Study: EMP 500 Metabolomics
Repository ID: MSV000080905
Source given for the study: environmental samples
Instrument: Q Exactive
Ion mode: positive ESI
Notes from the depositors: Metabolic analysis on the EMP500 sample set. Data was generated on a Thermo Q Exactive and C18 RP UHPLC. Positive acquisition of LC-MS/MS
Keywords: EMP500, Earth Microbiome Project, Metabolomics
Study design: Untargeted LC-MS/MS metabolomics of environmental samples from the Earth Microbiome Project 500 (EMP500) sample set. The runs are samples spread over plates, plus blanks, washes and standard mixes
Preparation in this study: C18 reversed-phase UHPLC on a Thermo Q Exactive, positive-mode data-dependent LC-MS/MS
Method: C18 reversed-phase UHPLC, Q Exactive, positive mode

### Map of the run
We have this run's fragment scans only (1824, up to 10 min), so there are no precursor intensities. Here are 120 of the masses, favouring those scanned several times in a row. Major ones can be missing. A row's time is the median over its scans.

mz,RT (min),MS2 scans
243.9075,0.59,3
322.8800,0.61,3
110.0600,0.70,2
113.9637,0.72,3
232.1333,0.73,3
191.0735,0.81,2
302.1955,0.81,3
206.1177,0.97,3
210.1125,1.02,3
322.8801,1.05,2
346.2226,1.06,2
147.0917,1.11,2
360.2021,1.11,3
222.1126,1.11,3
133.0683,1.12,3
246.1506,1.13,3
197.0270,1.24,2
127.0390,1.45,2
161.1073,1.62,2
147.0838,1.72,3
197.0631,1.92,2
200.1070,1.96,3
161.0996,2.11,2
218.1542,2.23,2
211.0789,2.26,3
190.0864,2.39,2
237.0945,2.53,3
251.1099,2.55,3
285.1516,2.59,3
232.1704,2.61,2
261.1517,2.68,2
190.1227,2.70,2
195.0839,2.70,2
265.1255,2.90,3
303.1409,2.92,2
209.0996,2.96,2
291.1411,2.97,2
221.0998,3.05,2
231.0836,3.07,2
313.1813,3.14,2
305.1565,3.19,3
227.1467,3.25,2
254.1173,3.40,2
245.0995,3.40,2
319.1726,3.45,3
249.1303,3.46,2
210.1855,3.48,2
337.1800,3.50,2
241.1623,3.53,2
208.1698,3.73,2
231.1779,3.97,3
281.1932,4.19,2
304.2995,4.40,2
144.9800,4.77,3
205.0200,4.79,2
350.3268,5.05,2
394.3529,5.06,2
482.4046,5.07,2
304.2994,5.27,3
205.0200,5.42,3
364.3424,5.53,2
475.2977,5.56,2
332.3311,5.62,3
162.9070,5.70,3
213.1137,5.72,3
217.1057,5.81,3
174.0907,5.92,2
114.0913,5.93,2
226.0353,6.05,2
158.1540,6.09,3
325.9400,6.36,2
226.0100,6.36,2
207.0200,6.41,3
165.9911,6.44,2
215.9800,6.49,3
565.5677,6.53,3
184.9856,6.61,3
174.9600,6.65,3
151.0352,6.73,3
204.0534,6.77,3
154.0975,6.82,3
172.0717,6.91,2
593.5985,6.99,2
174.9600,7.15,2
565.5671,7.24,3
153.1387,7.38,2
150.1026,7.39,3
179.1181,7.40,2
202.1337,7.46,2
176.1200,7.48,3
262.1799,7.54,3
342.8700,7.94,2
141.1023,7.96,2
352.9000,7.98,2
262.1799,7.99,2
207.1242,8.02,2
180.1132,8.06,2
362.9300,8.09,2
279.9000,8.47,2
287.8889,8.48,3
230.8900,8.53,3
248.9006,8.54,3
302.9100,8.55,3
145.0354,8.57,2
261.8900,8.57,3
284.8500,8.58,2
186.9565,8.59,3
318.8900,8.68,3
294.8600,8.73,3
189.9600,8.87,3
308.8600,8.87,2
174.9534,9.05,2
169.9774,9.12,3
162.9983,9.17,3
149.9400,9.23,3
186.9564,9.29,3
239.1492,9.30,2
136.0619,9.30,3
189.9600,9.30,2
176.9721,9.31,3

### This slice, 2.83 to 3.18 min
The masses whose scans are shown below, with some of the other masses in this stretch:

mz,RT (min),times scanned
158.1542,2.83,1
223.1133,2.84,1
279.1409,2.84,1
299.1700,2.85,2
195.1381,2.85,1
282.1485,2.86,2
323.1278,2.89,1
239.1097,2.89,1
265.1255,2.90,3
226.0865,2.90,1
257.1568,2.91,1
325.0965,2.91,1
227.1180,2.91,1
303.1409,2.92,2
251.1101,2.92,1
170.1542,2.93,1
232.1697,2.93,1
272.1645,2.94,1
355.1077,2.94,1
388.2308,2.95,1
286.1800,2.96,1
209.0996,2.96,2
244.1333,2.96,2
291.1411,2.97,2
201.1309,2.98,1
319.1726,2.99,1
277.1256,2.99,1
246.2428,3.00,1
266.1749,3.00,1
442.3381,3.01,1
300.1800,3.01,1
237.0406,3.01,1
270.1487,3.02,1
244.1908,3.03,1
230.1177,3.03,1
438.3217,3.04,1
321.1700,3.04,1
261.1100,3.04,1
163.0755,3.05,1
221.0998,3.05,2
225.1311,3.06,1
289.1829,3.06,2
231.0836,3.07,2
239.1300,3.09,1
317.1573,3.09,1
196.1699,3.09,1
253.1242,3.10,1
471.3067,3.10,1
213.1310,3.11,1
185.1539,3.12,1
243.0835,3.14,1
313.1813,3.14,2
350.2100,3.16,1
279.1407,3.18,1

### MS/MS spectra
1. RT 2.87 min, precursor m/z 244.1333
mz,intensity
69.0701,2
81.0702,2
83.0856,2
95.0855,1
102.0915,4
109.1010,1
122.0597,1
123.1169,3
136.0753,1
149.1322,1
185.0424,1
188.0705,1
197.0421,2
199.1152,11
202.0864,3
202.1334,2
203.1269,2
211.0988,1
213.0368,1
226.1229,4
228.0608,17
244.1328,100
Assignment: The ion is C15H18NO2+.

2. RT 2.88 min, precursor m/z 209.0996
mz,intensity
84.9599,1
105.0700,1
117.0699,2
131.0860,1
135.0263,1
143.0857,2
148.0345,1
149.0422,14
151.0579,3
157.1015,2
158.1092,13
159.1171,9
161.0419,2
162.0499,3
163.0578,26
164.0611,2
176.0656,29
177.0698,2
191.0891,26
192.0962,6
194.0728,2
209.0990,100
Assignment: The ion is C12H17OS+.
Peak assignments:
- 209.0990: C12H17OS+ (precursor)
- 192.0962: C12H16S+•
- 191.0891: C12H15S+
- 176.0656: C11H12S+•
- 163.0578: C10H11S+
- 162.0499: C10H10S+•
- 161.0419: C10H9S+
- 159.1171: C12H15+
- 158.1092: C12H14+•
- 157.1015: C12H13+
- 151.0579: C9H11S+
- 149.0422: C9H9S+
- 143.0857: C11H11+
- 117.0699: C9H9+
- 105.0700: C8H9+

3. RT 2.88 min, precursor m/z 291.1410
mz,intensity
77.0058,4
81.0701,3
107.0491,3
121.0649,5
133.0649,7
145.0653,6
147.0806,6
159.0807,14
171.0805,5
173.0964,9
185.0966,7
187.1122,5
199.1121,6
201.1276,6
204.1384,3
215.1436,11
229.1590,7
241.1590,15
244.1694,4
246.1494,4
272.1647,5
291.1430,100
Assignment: Formula candidates: C17H23O2S+ 0.39. Small ions: 81.0701 C6H9+.

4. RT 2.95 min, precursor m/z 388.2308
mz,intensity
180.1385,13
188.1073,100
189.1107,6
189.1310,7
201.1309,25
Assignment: Ion formula probably C19H34NO7+. A better scan would help confirm this.
Peak assignments:
- 188.1073: C12H14NO+
- 180.1385: C11H18NO+

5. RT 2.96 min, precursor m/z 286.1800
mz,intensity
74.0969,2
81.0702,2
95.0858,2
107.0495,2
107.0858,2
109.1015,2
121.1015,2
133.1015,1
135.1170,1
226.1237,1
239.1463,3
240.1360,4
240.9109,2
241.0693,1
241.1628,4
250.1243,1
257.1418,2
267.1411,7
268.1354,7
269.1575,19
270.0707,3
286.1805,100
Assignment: Ion formula probably C18H24NO2+.

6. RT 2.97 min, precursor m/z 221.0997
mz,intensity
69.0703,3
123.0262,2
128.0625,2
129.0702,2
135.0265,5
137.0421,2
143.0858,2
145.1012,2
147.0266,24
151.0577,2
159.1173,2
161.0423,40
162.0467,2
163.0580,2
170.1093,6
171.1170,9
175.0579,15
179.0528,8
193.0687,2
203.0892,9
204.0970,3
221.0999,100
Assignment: The ion is C13H17OS+.
Peak assignments:
- 221.0999: C13H17OS+ (precursor)
- 203.0892: C13H15S+
- 193.0687: C11H13OS+
- 179.0528: C10H11OS+
- 175.0579: C11H11S+
- 171.1170: C13H15+
- 170.1093: C13H14+•
- 163.0580: C10H11S+
- 161.0423: C10H9S+
- 151.0577: C9H11S+
- 147.0266: C9H7S+
- 145.1012: C11H13+
- 143.0858: C11H11+
- 137.0421: C8H9S+
- 135.0265: C8H7S+
- 129.0702: C10H9+
- 123.0262: C7H7S+
- 69.0703: C5H9+

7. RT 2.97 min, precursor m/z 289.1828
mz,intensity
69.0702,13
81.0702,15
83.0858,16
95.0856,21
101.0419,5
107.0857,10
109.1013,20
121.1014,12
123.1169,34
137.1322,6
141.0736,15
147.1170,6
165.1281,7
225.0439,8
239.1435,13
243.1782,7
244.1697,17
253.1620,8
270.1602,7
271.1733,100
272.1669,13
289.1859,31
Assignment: Ion formula probably C15H29O3S+.
Peak assignments:
- 289.1859: C15H29O3S+ (precursor)
- 271.1733: C15H27O2S+
- 253.1620: C15H25OS+
- 243.1782: C14H27OS+
- 165.1281: C11H17O+
- 147.1170: C11H15+
- 141.0736: C8H13S+
- 137.1322: C10H17+
- 123.1169: C9H15+
- 121.1014: C9H13+
- 109.1013: C8H13+
- 107.0857: C8H11+
- 101.0419: C5H9S+
- 95.0856: C7H11+
- 83.0858: C6H11+
- 81.0702: C6H9+
- 69.0702: C5H9+

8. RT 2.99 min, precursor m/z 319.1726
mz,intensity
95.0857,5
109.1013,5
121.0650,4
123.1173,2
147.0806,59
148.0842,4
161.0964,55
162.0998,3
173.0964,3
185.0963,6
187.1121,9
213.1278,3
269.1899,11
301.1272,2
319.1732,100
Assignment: Formula candidates: C19H27O2S+ 0.27. Small ions: 109.1013 C8H13+, 95.0857 C7H11+.

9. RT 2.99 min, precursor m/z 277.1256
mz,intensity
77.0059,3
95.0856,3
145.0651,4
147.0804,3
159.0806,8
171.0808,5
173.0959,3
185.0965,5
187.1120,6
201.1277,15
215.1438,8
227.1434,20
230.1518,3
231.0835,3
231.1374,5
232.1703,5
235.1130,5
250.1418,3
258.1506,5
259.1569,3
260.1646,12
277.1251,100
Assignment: Ion formula probably C16H21O2S+.
Peak assignments:
- 277.1251: C16H21O2S+ (precursor)
- 231.1374: C15H19O2+
- 231.0835: C14H15OS+
- 227.1434: C16H19O+
- 215.1438: C15H19O+
- 201.1277: C14H17O+
- 187.1120: C13H15O+
- 185.0965: C13H13O+
- 173.0959: C12H13O+
- 171.0808: C12H11O+
- 159.0806: C11H11O+
- 147.0804: C10H11O+
- 145.0651: C10H9O+
- 95.0856: C7H11+
- 77.0059: C2H5OS+

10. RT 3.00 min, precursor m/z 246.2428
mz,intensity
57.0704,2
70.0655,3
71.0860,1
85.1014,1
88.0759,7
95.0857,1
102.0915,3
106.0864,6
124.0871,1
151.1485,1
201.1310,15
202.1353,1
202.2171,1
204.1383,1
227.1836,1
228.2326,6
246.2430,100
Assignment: The ion is C14H32NO2+.
Peak assignments:
- 246.2430: C14H32NO2+ (precursor)
- 228.2326: C14H30NO+
- 202.2171: C12H28NO+
- 95.0857: C7H11+
- 85.1014: C6H13+
- 71.0860: C5H11+
- 57.0704: C4H9+

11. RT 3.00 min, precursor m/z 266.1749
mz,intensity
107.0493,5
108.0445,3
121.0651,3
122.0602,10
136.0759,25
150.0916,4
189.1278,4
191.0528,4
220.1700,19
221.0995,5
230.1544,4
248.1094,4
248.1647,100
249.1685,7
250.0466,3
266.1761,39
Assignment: The ion is C15H24NO3+.
Peak assignments:
- 266.1761: C15H24NO3+ (precursor)
- 248.1647: C15H22NO2+
- 230.1544: C15H20NO+
- 220.1700: C14H22NO+
- 136.0759: C8H10NO+
- 122.0602: C7H8NO+
- 107.0493: C7H7O+

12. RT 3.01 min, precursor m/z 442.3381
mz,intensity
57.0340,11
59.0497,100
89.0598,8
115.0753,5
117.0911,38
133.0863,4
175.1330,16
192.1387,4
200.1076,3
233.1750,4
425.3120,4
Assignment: Likely PPG (7), CC(O)COC(C)COC(C)COC(C)COC(C)COC(C)COC(C)CO (C21H44O8, [M+NH4]+).
Peak assignments:
- 233.1750: C12H25O4+
- 192.1387: C12H18NO+
- 175.1330: C9H19O3+
- 133.0863: C6H13O3+
- 117.0911: C6H13O2+
- 115.0753: C6H11O2+
- 89.0598: C4H9O2+ (*COC(C)CO)
- 59.0497: C3H7O+
- 57.0340: C3H5O+
Chance of each structure for C21H44O8 [M+NH4]+:
- PPG (7), CC(O)COC(C)COC(C)COC(C)COC(C)COC(C)COC(C)CO: 85%
- CC(O)COCC(C)OCC(C)OCC(C)OCC(C)OCC(C)OCC(C)O: 3%
- something else: 12%

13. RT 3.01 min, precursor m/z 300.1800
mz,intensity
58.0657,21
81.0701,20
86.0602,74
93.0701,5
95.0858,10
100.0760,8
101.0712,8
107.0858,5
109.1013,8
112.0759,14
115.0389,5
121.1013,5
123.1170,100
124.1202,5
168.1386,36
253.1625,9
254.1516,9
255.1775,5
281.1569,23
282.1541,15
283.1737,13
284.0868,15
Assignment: Ion formula probably C15H26NO5+.
Peak assignments:
- 168.1386: C10H18NO+
- 123.1170: C9H15+
- 121.1013: C9H13+
- 115.0389: C5H7O3+
- 112.0759: C6H10NO+
- 109.1013: C8H13+
- 107.0858: C8H11+
- 100.0760: C5H10NO+
- 95.0858: C7H11+
- 93.0701: C7H9+
- 86.0602: C4H8NO+
- 81.0701: C6H9+
- 58.0657: C3H8N+

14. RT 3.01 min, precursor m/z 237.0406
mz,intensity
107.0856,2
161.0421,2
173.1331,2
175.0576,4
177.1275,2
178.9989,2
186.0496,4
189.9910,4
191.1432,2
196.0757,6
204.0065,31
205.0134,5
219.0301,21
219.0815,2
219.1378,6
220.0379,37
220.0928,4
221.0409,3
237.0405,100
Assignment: Formula candidates: C11H9O6+ 0.66; C12H13OS2+ 0.28. The first would be C11H8O6 as [M+H]+. Precursor loses H2O to 219.0301, CH4O to 205.0134.

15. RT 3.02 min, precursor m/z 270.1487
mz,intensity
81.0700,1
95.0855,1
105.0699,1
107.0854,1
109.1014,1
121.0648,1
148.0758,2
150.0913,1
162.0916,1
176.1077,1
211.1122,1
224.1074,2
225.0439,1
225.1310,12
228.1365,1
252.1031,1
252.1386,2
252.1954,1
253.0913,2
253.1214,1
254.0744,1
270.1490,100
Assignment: Ion formula probably C17H20NO2+.

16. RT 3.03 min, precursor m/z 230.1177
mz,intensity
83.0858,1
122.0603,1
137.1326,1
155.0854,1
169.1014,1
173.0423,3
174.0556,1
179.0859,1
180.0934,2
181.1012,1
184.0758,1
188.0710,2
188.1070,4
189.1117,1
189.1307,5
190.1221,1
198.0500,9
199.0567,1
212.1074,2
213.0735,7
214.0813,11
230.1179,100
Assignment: Ion formula probably C14H16NO2+.

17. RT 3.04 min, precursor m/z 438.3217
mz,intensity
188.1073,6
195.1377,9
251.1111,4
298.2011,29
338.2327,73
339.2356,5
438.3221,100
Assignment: Ion formula probably C25H44NO5+. A better scan would help confirm this.
Peak assignments:
- 438.3221: C25H44NO5+ (precursor)
- 338.2327: C19H32NO4+
- 298.2011: C16H28NO4+
- 195.1377: C12H19O2+
- 188.1073: C12H14NO+

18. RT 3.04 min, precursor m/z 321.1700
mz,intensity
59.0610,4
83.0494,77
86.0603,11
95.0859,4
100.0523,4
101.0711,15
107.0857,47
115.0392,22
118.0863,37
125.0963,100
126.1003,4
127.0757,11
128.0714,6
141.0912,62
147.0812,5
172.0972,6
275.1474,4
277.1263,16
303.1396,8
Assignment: Ion formula probably C18H25O5+. A better scan would help confirm this.
Peak assignments:
- 147.0812: C10H11O+
- 141.0912: C8H13O2+
- 127.0757: C7H11O2+
- 125.0963: C8H13O+
- 115.0392: C5H7O3+
- 107.0857: C8H11+
- 95.0859: C7H11+
- 83.0494: C5H7O+

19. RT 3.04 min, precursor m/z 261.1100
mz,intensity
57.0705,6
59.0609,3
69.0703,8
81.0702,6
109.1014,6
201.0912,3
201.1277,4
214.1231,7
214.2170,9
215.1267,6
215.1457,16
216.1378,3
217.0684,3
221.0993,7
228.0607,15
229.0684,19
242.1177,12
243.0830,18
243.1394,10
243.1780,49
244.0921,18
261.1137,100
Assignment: Small ions: 109.1014 C8H13+, 81.0702 C6H9+, 69.0703 C5H9+, 59.0609 C2H7N2+, 57.0705 C4H9+.

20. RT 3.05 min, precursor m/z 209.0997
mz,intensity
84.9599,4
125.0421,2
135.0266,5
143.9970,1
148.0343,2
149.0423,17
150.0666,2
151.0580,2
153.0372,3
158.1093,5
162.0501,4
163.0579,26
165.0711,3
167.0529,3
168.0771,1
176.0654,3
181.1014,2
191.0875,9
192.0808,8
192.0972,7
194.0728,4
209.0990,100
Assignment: The ion is C12H17OS+.
Peak assignments:
- 209.0990: C12H17OS+ (precursor)
- 192.0972: C12H16S+•
- 176.0654: C11H12S+•
- 167.0529: C9H11OS+
- 163.0579: C10H11S+
- 162.0501: C10H10S+•
- 158.1093: C12H14+•
- 153.0372: C8H9OS+
- 151.0580: C9H11S+
- 149.0423: C9H9S+
- 135.0266: C8H7S+
- 125.0421: C7H9S+

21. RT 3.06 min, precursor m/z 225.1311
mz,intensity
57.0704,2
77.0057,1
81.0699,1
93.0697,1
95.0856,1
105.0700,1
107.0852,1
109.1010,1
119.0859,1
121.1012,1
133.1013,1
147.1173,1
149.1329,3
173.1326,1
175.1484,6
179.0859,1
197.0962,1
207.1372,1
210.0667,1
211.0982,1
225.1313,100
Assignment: Ion formula probably C13H21OS+.
Peak assignments:
- 225.1313: C13H21OS+ (precursor)
- 175.1484: C13H19+
- 173.1326: C13H17+
- 149.1329: C11H17+
- 147.1173: C11H15+
- 133.1013: C10H13+
- 121.1012: C9H13+
- 119.0859: C9H11+
- 109.1010: C8H13+
- 107.0852: C8H11+
- 105.0700: C8H9+
- 95.0856: C7H11+
- 93.0697: C7H9+
- 81.0699: C6H9+
- 77.0057: C2H5OS+
- 57.0704: C4H9+

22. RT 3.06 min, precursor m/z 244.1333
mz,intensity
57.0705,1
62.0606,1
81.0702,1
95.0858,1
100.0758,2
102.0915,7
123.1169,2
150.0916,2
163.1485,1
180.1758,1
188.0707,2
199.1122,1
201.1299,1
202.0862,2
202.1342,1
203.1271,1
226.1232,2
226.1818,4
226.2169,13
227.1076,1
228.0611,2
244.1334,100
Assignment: Ion formula probably C15H18NO2+.
Peak assignments:
- 244.1334: C15H18NO2+ (precursor)
- 227.1076: C15H15O2+
- 226.1232: C15H16NO+
- 202.0862: C12H12NO2+
- 199.1122: C14H15O+
- 188.0707: C11H10NO2+
- 150.0916: C9H12NO+
- 123.1169: C9H15+
- 102.0915: C5H12NO+
- 100.0758: C5H10NO+
- 95.0858: C7H11+
- 81.0702: C6H9+
- 62.0606: C2H8NO+
- 57.0705: C4H9+

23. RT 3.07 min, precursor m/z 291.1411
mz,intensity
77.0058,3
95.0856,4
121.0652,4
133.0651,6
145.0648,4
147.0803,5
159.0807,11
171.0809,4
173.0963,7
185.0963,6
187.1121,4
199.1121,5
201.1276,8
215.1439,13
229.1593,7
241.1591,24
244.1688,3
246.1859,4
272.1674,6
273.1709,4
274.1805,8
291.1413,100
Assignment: Formula candidates: C17H23O2S+ 0.41. Small ions: 121.0652 C8H9O+, 95.0856 C7H11+.

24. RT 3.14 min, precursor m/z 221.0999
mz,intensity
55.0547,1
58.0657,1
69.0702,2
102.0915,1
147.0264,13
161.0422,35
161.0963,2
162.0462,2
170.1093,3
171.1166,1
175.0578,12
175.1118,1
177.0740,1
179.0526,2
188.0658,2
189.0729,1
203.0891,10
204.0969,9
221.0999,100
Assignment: The ion is C13H17OS+.
Peak assignments:
- 221.0999: C13H17OS+ (precursor)
- 204.0969: C13H16S+•
- 203.0891: C13H15S+
- 189.0729: C12H13S+
- 179.0526: C10H11OS+
- 175.0578: C11H11S+
- 171.1166: C13H15+
- 161.0963: C11H13O+
- 161.0422: C10H9S+
- 147.0264: C9H7S+
- 69.0702: C5H9+

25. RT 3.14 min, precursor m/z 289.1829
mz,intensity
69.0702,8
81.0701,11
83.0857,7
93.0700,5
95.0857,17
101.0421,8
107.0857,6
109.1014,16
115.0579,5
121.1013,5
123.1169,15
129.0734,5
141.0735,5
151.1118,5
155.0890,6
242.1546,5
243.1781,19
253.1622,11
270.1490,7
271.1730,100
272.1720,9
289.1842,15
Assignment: Ion formula probably C15H29O3S+.
Peak assignments:
- 289.1842: C15H29O3S+ (precursor)
- 271.1730: C15H27O2S+
- 253.1622: C15H25OS+
- 243.1781: C14H27OS+
- 155.0890: C9H15S+
- 151.1118: C10H15O+
- 141.0735: C8H13S+
- 129.0734: C7H13S+
- 123.1169: C9H15+
- 121.1013: C9H13+
- 115.0579: C6H11S+
- 109.1014: C8H13+
- 107.0857: C8H11+
- 101.0421: C5H9S+
- 95.0857: C7H11+
- 93.0700: C7H9+
- 83.0857: C6H11+
- 81.0701: C6H9+
- 69.0702: C5H9+

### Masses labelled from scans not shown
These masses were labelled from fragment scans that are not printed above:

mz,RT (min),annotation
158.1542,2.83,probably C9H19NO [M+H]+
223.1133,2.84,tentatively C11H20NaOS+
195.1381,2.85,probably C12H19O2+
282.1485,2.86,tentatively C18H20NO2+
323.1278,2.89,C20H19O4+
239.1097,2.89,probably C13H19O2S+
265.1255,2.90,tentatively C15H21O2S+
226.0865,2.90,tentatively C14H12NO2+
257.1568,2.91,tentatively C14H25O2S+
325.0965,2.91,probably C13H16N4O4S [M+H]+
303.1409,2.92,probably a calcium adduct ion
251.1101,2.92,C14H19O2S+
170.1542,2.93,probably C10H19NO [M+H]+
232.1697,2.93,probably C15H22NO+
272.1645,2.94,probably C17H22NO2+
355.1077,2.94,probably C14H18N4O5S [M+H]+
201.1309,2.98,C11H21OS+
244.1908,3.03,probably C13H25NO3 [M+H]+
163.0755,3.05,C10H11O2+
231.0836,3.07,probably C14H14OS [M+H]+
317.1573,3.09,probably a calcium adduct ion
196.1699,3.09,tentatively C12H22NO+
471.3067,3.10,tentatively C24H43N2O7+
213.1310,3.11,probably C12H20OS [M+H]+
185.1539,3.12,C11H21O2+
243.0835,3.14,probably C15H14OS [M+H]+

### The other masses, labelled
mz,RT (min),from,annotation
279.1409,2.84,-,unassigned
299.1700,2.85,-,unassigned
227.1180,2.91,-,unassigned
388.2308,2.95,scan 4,tentatively C19H34NO7+
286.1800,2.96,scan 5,tentatively C18H24NO2+
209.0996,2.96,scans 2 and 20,C12H17OS+
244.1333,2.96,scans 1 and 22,probably C15H18NO2+
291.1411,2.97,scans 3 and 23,unassigned
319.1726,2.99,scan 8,unassigned
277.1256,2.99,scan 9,tentatively C16H21O2S+
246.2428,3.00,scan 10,C14H32NO2+
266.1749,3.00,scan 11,C15H24NO3+
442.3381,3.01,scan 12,"likely PPG (7), C21H44O8 [M+NH4]+, usually a lab contaminant"
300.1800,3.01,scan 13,tentatively C15H26NO5+
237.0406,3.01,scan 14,unassigned
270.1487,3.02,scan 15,tentatively C17H20NO2+
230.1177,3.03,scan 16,tentatively C14H16NO2+
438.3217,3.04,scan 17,tentatively C25H44NO5+
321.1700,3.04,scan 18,tentatively C18H25O5+
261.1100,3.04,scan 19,unassigned
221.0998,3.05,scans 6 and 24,C13H17OS+
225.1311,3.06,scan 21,tentatively C13H21OS+
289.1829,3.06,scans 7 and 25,tentatively C15H29O3S+
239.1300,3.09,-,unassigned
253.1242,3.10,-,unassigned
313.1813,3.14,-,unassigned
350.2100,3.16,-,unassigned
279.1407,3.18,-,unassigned